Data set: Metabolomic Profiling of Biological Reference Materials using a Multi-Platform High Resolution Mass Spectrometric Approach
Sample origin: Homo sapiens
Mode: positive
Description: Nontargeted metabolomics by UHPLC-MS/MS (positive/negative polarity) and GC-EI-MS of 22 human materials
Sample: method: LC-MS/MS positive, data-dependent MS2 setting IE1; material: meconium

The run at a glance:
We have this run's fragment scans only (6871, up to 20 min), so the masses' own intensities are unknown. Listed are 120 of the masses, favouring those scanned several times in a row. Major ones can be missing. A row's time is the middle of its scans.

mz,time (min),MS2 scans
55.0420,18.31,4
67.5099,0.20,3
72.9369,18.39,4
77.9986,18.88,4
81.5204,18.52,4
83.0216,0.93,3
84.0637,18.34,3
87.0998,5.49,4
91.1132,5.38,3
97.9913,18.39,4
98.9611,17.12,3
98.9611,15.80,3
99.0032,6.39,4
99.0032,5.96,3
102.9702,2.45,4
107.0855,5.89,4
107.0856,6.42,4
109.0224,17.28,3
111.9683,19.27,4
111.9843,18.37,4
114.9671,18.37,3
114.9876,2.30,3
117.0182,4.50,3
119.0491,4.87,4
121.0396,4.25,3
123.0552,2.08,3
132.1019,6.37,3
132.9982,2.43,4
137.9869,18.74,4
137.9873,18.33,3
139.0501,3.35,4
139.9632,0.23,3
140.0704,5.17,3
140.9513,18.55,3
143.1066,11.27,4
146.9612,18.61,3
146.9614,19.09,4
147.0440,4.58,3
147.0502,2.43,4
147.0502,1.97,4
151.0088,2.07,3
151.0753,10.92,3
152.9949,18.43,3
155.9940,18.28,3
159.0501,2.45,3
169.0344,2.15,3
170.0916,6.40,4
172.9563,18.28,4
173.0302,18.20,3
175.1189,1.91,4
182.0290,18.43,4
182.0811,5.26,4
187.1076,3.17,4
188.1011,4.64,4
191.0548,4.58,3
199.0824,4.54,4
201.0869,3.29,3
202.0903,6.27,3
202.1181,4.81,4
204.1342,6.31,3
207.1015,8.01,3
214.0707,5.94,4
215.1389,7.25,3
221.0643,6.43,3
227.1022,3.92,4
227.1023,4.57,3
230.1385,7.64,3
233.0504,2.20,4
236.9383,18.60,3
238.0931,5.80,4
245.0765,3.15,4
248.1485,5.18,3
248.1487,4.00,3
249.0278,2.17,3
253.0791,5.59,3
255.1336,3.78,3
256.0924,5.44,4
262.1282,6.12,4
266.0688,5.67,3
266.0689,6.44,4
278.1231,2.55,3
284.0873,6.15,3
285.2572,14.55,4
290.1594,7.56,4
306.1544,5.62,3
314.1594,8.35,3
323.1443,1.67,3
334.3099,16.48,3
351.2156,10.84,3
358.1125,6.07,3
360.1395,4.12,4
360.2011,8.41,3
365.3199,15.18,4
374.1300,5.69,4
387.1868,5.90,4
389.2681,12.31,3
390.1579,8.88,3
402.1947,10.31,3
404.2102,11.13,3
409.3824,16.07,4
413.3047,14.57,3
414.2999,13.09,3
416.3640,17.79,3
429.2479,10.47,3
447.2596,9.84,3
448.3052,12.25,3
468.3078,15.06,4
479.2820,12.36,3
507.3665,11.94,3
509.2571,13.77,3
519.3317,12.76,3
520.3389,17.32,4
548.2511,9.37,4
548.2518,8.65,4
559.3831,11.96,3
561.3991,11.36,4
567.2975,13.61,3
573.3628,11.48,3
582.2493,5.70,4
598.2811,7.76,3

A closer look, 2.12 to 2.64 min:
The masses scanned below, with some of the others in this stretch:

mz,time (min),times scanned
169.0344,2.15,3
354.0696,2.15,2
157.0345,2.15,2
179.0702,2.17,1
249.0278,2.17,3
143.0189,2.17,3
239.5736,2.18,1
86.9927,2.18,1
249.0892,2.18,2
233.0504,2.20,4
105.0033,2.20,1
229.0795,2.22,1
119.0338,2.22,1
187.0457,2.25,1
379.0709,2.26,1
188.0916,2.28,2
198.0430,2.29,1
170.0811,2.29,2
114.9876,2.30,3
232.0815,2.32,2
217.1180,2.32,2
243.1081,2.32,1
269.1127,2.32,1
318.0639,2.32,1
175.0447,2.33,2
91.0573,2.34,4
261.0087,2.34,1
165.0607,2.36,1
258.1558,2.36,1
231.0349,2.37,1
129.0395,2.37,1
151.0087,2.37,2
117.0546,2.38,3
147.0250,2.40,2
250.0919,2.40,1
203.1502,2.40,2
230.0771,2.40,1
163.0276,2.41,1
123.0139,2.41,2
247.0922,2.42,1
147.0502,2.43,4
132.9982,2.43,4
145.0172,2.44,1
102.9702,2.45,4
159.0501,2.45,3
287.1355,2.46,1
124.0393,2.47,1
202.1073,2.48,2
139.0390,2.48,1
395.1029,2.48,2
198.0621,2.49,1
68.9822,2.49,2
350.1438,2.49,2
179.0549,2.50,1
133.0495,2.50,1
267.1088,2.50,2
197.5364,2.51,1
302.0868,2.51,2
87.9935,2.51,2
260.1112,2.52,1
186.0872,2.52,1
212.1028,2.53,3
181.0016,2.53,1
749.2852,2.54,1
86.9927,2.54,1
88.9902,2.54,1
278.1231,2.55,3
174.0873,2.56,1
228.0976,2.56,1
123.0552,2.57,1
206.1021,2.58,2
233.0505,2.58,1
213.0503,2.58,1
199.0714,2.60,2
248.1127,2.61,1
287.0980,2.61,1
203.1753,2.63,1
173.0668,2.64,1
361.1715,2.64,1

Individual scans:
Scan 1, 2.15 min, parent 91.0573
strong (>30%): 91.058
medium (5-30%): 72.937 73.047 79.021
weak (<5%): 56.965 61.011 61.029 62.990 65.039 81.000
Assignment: Precursor loses H2O to 73.047.

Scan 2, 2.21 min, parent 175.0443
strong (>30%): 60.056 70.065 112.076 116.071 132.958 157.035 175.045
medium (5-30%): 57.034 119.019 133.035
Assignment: Precursor loses H2O to 157.035, C2H2O to 133.035. Small ions: 57.034 C3H5O+.

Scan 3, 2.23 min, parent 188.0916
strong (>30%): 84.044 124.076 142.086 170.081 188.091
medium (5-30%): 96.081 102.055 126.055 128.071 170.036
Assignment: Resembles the [M+H]+ spectrum of a known compound (CCCNC(CCC(=O)O)C(=O)O, m/z 190.1074); the precursor differs by -H2. So [M+H]+ of C8H13NO4. The link is tentative.
Peak formulas, by exact mass: 84.044 = C4H6NO+; 96.081 = C6H10N+ (loss of C2H4O4); 102.055 = C4H8NO2+ (loss of C4H6O2); 124.076 = C7H10NO+ (loss of CH2O2 + H2O); 128.071 = C6H10NO2+ (loss of C2H4O2); 142.086 = C7H12NO2+ (loss of CH2O2); 170.081 = C8H12NO3+ (loss of H2O); 188.091 = C8H14NO4+ (precursor)

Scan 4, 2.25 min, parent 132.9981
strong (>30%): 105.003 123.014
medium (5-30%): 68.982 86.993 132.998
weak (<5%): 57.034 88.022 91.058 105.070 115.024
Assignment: Reads as magnesium adduct ion (MgC2H5O5+).

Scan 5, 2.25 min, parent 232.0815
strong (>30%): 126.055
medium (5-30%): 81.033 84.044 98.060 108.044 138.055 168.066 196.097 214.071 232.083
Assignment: Composition C9H14NO6+; not identified further.
Candidates, with the chance of each: CC(=O)N(C=O)C1C(O)OC(CO)C(O)C1O as [M+H-H2O]+ (0.22); (5-acetamido-3,4,6-trihydroxyoxan-2-yl)methyl formate, CC(=O)NC1C(O)OC(COC=O)C(O)C1O as [M+H-H2O]+ (0.05); CC(=O)NC1C2OC(COC=O)C(O2)C1O as [M+H]+ (0.04); CC(=O)NC1C(C(=O)O)OC(CO)C(O)C1O as [M+H-H2O]+ (0.04); none of these (0.65)
Peak formulas, by exact mass: 81.033 = C5H5O+; 84.044 = C4H6NO+; 98.060 = C5H8NO+; 108.044 = C6H6NO+; 126.055 = C6H8NO2+; 138.055 = C7H8NO2+ (loss of C2H6O4); 168.066 = C8H10NO3+ (loss of CH2O2 + H2O); 214.071 = C9H12NO5+ (loss of H2O); 232.083 = C9H14NO6+ (precursor)

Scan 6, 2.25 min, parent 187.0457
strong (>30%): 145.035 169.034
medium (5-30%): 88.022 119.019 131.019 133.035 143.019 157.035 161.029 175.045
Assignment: Precursor loses H2O to 169.034, CH2O to 157.035, C2H2O to 145.035.

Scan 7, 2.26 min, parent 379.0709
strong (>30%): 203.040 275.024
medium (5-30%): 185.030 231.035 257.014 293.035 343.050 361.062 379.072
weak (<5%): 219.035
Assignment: Precursor loses H2O to 361.062, C6H8O6 to 203.040.

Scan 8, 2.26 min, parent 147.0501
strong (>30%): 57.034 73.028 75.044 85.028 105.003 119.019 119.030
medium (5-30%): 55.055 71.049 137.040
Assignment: Precursor loses C2H4 to 119.019, C3H6 to 105.003.

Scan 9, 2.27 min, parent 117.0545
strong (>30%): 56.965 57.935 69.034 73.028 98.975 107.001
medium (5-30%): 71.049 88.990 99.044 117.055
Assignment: Ion C5H9O3+, likely [M+H]+ of C5H8O3; structure open.

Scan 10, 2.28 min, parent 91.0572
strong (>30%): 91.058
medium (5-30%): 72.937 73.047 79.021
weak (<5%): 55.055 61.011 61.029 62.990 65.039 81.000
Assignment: Precursor loses H2O to 73.047.

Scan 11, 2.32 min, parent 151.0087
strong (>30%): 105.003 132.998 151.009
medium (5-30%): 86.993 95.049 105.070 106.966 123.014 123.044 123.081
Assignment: Precursor loses H2O to 132.998, CO to 123.014, CH2O2 to 105.003, CH2O2 + H2O to 86.993.

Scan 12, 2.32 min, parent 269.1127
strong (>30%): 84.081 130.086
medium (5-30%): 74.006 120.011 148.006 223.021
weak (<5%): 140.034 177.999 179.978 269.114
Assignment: Formula candidates: C12H17N2O5+ 0.51. If right, neutral C12H16N2O5, [M+H]+. Under C12H17N2O5+: assigned product ions: 140.034 C6H6NO3+, 130.086 C6H12NO2+, 84.081 C5H10N+.

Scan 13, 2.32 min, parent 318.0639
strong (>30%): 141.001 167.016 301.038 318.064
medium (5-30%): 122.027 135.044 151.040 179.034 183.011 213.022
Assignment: Tentative composition C12H16NO7S+.
Peak formulas, by exact mass: 122.027 = C3H8NO2S+; 135.044 = C8H7O2+; 141.001 = C6H5O2S+; 151.040 = C8H7O3+; 167.016 = C8H7O2S+; 179.034 = C9H7O4+; 183.011 = C8H7O3S+; 213.022 = C9H9O4S+; 301.038 = C12H13O7S+ (loss of NH3); 318.064 = C12H16NO7S+ (precursor)

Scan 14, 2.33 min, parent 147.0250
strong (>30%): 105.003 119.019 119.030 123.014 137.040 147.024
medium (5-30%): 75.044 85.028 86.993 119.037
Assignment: Precursor loses CO to 119.030. Small ions: 75.044 C3H7O2+.

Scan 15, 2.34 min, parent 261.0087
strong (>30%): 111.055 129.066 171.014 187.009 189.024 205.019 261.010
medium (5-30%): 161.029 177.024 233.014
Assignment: Formula candidates: C8H10N2O4PS+ 0.19; C9H10ClN2O3S+ 0.10. Precursor loses CO to 233.014, C2H2O3 to 187.009.

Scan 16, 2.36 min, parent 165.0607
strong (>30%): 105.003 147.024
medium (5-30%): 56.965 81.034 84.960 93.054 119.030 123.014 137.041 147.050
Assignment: Reads as magnesium adduct ion (MgC4H13O5+).

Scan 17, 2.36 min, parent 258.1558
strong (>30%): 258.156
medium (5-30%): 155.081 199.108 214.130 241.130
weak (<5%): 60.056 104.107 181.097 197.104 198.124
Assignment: Ion C10H20N5O3+, likely [M+H]+ of C10H19N5O3; structure open.
Candidates for C10H19N5O3 [M+H]+, with the chance of each: CC(O)C1NC(=O)C(CCCNC(=N)N)NC1=O (in silico) (0.13); none of these (0.87)
Peak formulas, by exact mass: 104.107 = C5H14NO+; 155.081 = C7H11N2O2+; 181.097 = C9H13N2O2+ (loss of CH7N3O); 197.104 = C8H13N4O2+ (loss of C2H7NO); 198.124 = C9H16N3O2+ (loss of CH4N2O); 199.108 = C9H15N2O3+ (loss of CH5N3); 214.130 = C8H16N5O2+ (loss of C2H4O); 241.130 = C10H17N4O3+ (loss of NH3); 258.156 = C10H20N5O3+ (precursor)

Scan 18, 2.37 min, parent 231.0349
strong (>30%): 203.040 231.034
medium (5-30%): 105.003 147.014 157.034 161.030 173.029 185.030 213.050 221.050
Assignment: Precursor loses CO to 203.040, CH2O2 to 185.030, C2H2O3 to 157.034.

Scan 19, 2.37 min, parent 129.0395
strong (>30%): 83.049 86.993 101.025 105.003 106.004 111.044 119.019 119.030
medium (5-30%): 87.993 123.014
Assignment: Precursor loses C3H6 to 86.993.

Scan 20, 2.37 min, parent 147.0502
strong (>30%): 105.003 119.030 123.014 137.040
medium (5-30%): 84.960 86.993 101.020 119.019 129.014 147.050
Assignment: Reads as magnesium adduct ion (MgC4H11O4+).

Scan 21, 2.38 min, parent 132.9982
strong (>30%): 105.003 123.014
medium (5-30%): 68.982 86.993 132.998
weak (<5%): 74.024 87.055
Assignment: Precursor loses CO to 105.003, CH2O2 to 86.993.

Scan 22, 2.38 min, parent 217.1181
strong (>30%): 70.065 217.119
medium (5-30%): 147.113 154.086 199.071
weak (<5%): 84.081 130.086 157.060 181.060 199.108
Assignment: Ion C9H17N2O4+, likely [M+H]+ of C9H16N2O4; structure open. Class: Carboxylic acids and derivatives. This scan alone may not settle the call.
Candidates for C9H16N2O4 [M+H]+, with the chance of each: prolylthreonine, CC(O)C(NC(=O)C1CCCN1)C(=O)O (0.42); H-thr-pro-oh, CC(O)C(N)C(=O)N1CCCC1C(=O)O (0.04); none of these (0.54)
Peak formulas, by exact mass: 70.065 = C4H8N+; 147.113 = C6H15N2O2+ (loss of C3H2O2); 154.086 = C8H12NO2+ (loss of CH5NO2); 217.119 = C9H17N2O4+ (precursor)

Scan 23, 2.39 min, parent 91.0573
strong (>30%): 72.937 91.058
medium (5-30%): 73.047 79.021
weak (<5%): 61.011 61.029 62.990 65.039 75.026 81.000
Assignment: Precursor loses H2O to 73.047.

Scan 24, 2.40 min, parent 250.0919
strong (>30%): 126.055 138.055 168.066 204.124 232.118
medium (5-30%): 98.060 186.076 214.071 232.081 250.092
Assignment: Ion C9H16NO7+, likely [M+H]+ of C9H15NO7; structure open. Class: Organooxygen compounds.
Candidates for C9H15NO7 [M+H]+, with the chance of each: CC(=O)N(C=O)C1C(O)OC(CO)C(O)C1O (0.24); (5-acetamido-3,4,6-trihydroxyoxan-2-yl)methyl formate, CC(=O)NC1C(O)OC(COC=O)C(O)C1O (0.04); none of these (0.72)
Peak formulas, by exact mass: 98.060 = C5H8NO+; 126.055 = C6H8NO2+; 138.055 = C7H8NO2+; 168.066 = C8H10NO3+; 186.076 = C8H12NO4+ (loss of CH2O2 + H2O); 214.071 = C9H12NO5+ (loss of 2 H2O); 232.081 = C9H14NO6+ (loss of H2O); 250.092 = C9H16NO7+ (precursor)

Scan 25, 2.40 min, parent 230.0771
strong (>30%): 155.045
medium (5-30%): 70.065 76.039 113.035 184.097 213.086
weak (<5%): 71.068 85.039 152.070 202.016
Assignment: Ion C8H12N3O5+, likely [M+H]+ of C8H11N3O5; structure open.
Peak formulas, by exact mass: 70.065 = C4H8N+; 76.039 = C2H6NO2+; 85.039 = C3H5N2O+; 113.035 = C4H5N2O2+; 155.045 = C6H7N2O3+ (loss of C2H5NO2)

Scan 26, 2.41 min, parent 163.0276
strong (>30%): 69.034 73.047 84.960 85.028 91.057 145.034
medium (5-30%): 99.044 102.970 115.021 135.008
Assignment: Small ions: 99.044 C5H7O2+, 85.028 C4H5O2+, 69.034 C4H5O+.

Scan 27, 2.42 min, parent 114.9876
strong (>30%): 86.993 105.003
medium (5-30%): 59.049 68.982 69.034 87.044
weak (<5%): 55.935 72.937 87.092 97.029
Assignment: Reads as magnesium adduct ion (MgC2H3O4+).

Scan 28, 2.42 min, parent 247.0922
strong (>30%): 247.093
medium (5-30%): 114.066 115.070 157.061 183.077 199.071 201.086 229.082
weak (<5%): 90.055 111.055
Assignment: Ion C9H15N2O6+, likely [M+H]+ of C9H14N2O6; structure open.
Peak formulas, by exact mass: 90.055 = C3H8NO2+; 111.055 = C5H7N2O+; 157.061 = C6H9N2O3+ (loss of C3H6O3); 183.077 = C8H11N2O3+ (loss of CH2O2 + H2O); 199.071 = C8H11N2O4+ (loss of CH4O2); 201.086 = C8H13N2O4+ (loss of CH2O2); 229.082 = C9H13N2O5+ (loss of H2O); 247.093 = C9H15N2O6+ (precursor)

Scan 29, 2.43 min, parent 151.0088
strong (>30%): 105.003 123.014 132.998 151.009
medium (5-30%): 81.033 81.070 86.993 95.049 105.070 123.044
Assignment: Precursor loses H2O to 132.998, CO to 123.014, CH2O2 to 105.003, CH2O2 + H2O to 86.993.

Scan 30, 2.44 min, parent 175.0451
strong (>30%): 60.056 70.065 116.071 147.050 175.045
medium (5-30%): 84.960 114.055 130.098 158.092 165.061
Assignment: Precursor loses CO to 147.050.

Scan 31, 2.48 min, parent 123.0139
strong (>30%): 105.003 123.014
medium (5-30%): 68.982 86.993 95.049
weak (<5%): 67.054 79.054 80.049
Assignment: Reads as magnesium adduct ion (MgCH7O5+).

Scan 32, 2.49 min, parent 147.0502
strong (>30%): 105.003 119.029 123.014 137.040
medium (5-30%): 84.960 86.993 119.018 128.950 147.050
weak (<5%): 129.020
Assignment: Reads as magnesium adduct ion (MgC4H11O4+).

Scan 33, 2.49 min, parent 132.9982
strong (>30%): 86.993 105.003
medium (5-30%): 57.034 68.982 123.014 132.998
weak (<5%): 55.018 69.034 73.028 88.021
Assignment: Reads as magnesium adduct ion (MgC2H5O5+).

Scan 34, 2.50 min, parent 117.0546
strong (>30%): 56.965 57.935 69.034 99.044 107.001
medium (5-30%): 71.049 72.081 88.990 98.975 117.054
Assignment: Ion C5H9O3+, likely [M+H]+ of C5H8O3; structure open.

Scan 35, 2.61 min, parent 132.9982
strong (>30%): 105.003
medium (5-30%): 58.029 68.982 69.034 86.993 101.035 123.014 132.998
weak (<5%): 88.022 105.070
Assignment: Reads as magnesium adduct ion (MgC2H5O5+).

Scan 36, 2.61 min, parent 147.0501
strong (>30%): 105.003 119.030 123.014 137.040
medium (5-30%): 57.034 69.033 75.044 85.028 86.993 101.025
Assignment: Reads as magnesium adduct ion (MgC4H11O4+).

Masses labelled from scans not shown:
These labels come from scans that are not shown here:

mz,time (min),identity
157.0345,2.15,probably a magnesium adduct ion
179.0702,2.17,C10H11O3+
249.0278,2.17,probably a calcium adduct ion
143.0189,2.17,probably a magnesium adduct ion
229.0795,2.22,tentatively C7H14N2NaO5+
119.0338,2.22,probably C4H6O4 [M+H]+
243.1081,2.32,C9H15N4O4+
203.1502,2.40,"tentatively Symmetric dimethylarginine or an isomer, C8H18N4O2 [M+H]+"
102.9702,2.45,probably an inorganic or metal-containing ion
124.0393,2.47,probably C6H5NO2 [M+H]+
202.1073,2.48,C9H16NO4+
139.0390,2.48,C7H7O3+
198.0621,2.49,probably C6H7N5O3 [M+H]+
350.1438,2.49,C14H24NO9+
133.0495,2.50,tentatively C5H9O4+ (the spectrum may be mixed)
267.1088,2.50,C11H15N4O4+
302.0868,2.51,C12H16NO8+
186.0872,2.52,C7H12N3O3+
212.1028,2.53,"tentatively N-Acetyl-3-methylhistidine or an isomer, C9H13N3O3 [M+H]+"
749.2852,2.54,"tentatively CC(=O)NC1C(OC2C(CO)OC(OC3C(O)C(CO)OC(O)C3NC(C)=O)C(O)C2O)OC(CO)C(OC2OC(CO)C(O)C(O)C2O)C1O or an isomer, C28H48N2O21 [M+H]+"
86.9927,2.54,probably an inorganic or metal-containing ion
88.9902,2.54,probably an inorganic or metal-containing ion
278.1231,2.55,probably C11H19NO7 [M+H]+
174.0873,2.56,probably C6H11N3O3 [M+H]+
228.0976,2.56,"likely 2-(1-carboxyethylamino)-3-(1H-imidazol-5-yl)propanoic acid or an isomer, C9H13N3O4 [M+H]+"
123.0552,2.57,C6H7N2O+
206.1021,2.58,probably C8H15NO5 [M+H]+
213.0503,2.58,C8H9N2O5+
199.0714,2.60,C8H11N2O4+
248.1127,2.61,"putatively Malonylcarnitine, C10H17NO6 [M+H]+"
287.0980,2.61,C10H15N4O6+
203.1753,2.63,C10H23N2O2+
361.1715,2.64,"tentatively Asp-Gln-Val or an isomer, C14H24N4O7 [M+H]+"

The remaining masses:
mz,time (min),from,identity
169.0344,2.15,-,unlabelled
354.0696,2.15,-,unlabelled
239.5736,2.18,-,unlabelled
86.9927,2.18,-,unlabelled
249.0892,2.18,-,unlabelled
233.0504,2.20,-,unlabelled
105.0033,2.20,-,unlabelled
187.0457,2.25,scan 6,unlabelled
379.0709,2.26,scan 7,unlabelled
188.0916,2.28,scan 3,probably C8H13NO4 [M+H]+
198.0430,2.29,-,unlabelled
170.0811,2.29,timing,probably [M+H-H2O]+ of the molecule that gives 188.0916 (C8H13NO4)
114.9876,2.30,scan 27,probably a magnesium adduct ion
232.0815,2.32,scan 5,C9H14NO6+
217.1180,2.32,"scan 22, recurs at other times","probably C9H16N2O4 [M+H]+ (perhaps background, or a peak's tail)"
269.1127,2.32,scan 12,unlabelled
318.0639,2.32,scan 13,tentatively C12H16NO7S+
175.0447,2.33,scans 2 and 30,unlabelled
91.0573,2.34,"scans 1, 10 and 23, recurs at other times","unlabelled (perhaps background, or a peak's tail)"
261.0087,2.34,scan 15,unlabelled
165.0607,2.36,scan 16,probably a magnesium adduct ion
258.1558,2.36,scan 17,probably C10H19N5O3 [M+H]+
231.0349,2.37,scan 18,unlabelled
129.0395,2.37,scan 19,unlabelled
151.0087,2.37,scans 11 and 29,unlabelled
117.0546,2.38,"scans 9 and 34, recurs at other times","probably C5H8O3 [M+H]+ (perhaps background, or a peak's tail)"
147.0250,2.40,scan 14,unlabelled
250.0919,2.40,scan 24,probably C9H15NO7 [M+H]+
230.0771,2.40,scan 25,probably C8H11N3O5 [M+H]+
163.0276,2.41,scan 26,unlabelled
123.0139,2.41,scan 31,probably a magnesium adduct ion
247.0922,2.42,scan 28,probably C9H14N2O6 [M+H]+
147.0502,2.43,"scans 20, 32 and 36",probably a magnesium adduct ion
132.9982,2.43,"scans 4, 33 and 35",probably a magnesium adduct ion
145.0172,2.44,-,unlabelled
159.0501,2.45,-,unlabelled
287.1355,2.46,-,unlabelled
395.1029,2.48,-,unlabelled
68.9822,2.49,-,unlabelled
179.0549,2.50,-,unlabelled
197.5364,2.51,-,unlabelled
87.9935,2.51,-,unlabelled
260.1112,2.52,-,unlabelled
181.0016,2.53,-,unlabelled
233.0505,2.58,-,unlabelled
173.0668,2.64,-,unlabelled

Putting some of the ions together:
- At 2.28 min, 2 masses probably come from one molecule, C8H13NO4: 188.0916 [M+H]+ and 170.0811 [M+H-H2O]+.